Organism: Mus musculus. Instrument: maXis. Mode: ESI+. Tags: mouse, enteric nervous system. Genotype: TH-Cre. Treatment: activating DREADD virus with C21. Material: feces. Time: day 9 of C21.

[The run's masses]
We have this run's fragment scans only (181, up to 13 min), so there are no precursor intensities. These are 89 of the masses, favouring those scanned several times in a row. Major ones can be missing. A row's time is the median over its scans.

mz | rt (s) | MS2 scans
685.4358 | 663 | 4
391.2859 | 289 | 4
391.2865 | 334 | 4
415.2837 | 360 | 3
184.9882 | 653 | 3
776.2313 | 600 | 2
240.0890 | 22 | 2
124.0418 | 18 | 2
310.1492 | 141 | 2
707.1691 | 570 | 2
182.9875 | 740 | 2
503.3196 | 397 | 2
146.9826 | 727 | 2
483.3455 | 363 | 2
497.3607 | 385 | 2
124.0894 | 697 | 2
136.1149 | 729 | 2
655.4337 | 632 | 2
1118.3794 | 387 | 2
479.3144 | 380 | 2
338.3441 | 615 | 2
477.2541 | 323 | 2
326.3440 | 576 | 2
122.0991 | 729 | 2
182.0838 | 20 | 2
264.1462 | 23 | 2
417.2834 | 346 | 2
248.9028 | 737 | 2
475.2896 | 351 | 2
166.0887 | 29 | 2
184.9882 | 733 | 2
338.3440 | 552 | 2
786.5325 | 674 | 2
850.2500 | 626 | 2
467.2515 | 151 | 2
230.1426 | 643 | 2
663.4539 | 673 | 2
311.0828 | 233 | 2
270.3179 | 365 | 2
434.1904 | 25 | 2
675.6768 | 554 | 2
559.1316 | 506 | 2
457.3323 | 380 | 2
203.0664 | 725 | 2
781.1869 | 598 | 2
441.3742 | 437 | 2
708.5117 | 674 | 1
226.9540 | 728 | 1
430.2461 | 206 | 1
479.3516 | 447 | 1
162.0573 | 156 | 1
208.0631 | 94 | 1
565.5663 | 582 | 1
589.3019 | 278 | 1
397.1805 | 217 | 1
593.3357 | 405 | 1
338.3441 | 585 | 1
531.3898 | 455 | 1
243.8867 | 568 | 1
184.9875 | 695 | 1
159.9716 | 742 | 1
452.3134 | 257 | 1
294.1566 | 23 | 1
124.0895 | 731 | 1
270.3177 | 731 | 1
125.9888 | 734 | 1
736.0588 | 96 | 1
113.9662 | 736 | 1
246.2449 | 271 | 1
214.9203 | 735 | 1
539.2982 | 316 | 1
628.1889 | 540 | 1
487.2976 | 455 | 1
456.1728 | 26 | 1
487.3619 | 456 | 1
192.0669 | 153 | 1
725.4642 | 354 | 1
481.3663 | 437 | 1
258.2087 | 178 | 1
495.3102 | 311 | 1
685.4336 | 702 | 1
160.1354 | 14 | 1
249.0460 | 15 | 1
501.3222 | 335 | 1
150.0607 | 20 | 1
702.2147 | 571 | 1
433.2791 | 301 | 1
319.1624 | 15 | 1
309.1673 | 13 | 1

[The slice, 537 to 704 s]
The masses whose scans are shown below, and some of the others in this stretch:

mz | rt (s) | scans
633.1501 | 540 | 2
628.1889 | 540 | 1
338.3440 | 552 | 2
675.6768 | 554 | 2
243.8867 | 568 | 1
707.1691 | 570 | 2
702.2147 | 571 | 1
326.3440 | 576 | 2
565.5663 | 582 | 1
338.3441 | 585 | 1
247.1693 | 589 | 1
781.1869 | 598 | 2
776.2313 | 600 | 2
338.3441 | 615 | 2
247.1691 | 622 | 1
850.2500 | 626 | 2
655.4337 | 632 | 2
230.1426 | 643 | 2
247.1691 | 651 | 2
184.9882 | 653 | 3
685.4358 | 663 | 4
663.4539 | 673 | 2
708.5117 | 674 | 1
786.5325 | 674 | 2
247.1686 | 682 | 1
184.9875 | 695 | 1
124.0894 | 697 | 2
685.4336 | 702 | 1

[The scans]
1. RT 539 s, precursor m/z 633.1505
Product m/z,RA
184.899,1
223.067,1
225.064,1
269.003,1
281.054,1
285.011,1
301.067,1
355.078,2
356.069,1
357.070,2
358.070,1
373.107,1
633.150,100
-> Reads as siloxane background ion.

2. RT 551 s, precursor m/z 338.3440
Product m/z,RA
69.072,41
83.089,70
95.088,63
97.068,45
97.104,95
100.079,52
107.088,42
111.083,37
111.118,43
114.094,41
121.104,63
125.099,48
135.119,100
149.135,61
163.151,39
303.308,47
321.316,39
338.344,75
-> Assigned ions: 135.119 C10H15+, 121.104 C9H13+. Likely formula C22H43NO ([M+H]+, ion C22H44NO+). Class: Fatty Acyls.

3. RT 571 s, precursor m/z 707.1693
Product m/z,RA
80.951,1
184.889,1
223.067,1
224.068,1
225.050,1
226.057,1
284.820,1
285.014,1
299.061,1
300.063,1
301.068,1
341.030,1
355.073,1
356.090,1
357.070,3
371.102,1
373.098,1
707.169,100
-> Reads as siloxane background ion. A better scan would help confirm this.

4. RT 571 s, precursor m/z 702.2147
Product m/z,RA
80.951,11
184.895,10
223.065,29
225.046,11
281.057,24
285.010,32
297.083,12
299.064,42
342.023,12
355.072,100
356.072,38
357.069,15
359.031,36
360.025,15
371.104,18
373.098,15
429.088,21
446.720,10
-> Reads as siloxane background ion.

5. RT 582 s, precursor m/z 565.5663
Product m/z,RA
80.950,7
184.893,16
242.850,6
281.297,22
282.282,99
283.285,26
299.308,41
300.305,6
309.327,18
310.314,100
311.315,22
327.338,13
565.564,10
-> Fragments: 310.314 C20H40NO+, 299.308 C18H39N2O+, 282.282 C18H36NO+, 281.297 C18H37N2+. [M+H]+ of C36H72N2O2; probably N-[2-(hexadecanoylamino)ethyl]octadecanamide, CCCCCCCCCCCCCCCCCC(=O)NCCNC(=O)CCCCCCCCCCCCCCC or a near isomer. Class: Fatty Acyls.

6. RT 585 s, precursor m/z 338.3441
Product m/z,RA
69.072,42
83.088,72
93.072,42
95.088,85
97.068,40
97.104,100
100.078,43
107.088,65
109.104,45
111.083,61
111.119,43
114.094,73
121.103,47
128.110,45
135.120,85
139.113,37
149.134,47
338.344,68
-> Peaks explained: 135.120 C10H15+, 114.094 C6H12NO+, 95.088 C7H11+, 83.088 C6H11+. Composition C22H44NO+; not identified further. Class: Fatty Acyls.

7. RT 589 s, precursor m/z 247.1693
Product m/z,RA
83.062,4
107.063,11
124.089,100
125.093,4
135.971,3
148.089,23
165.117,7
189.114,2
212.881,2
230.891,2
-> Fragment formulas: 165.117 C8H13N4+, 148.089 C8H10N3+, 124.089 C6H10N3+, 107.063 C6H7N2+. Ion formula probably C12H19N6+.

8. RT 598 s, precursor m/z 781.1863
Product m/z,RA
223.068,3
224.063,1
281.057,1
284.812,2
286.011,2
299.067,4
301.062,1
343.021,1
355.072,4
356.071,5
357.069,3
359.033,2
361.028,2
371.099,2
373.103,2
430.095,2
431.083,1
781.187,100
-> Reads as siloxane background ion. A better scan would help confirm this.

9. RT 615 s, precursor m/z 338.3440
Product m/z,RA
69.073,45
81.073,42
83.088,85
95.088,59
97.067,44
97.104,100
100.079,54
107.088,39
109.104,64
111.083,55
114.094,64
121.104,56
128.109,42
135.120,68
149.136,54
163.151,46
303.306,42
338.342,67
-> Fragment formulas: 121.104 C9H13+, 114.094 C6H12NO+, 111.083 C7H11O+, 97.104 C7H13+, 95.088 C7H11+, 83.088 C6H11+. Likely formula C22H43NO ([M+H]+, ion C22H44NO+). Class: Fatty Acyls.

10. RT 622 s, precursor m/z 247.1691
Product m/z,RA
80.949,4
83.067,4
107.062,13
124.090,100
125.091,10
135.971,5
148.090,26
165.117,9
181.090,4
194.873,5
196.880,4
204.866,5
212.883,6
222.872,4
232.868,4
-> Possibly a dimer of the ion at 124.090. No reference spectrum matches. Formula candidates: C16H23O2+, score 0.10.

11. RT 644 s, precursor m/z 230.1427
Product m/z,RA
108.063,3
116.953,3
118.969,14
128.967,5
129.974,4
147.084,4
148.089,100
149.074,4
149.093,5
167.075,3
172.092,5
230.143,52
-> Ion formula probably C12H16N5+.

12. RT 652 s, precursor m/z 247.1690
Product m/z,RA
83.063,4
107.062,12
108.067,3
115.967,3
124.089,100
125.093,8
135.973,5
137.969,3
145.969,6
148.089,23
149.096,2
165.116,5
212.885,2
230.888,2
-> Fragment formulas: 148.089 C8H10N3+, 124.089 C6H10N3+, 107.062 C6H7N2+. Ion formula probably C12H19N6+.

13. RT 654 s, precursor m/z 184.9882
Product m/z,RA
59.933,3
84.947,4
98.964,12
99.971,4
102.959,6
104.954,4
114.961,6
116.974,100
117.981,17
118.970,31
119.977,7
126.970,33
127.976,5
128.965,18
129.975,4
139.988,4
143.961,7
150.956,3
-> Reads as inorganic or metal-containing ion.

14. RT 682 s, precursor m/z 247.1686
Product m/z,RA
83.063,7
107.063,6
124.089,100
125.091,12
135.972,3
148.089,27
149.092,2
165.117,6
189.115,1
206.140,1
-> Assigned ions: 165.117 C8H13N4+, 148.089 C8H10N3+, 124.089 C6H10N3+, 107.063 C6H7N2+. Ion formula probably C12H19N6+.

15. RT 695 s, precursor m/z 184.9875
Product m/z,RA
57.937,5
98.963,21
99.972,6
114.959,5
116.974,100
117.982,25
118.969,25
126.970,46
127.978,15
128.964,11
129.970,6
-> Reads as inorganic or metal-containing ion.

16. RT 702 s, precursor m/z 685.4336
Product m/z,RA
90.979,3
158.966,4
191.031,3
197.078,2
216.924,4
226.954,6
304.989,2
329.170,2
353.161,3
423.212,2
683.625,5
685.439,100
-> Reads as siloxane background ion. A better scan would help confirm this.

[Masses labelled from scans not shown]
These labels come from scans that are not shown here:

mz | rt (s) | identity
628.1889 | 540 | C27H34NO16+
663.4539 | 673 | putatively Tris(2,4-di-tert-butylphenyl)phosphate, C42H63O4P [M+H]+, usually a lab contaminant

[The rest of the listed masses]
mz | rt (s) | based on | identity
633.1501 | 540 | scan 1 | probably a siloxane background ion
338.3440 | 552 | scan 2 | probably C22H43NO [M+H]+
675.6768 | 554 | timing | probably [2M+H]+ of the molecule that gives 338.3440 (C22H43NO)
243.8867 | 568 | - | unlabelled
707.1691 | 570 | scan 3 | probably a siloxane background ion
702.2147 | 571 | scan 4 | probably a siloxane background ion
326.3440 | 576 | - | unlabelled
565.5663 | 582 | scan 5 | likely N-[2-(hexadecanoylamino)ethyl]octadecanamide or an isomer, C36H72N2O2 [M+H]+, usually a lab contaminant
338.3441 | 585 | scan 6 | C22H44NO+
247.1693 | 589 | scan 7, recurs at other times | tentatively C12H19N6+ (perhaps background, or a peak's tail)
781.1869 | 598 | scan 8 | probably a siloxane background ion
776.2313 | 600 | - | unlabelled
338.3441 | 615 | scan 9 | probably C22H43NO [M+H]+
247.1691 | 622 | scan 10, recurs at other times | unlabelled (perhaps background, or a peak's tail)
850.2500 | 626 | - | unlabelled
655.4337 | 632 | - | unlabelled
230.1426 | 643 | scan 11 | tentatively C12H16N5+
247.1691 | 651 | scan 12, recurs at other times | tentatively C12H19N6+ (perhaps background, or a peak's tail)
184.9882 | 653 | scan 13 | probably an inorganic or metal-containing ion
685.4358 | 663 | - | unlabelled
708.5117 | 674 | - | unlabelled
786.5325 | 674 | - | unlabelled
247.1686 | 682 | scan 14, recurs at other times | tentatively C12H19N6+ (perhaps background, or a peak's tail)
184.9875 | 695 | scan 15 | probably an inorganic or metal-containing ion
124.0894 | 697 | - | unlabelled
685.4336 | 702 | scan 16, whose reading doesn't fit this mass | unlabelled

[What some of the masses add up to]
- At 552 s, 2 masses probably come from one molecule, C22H43NO: 338.3440 [M+H]+ and 675.6768 [2M+H]+.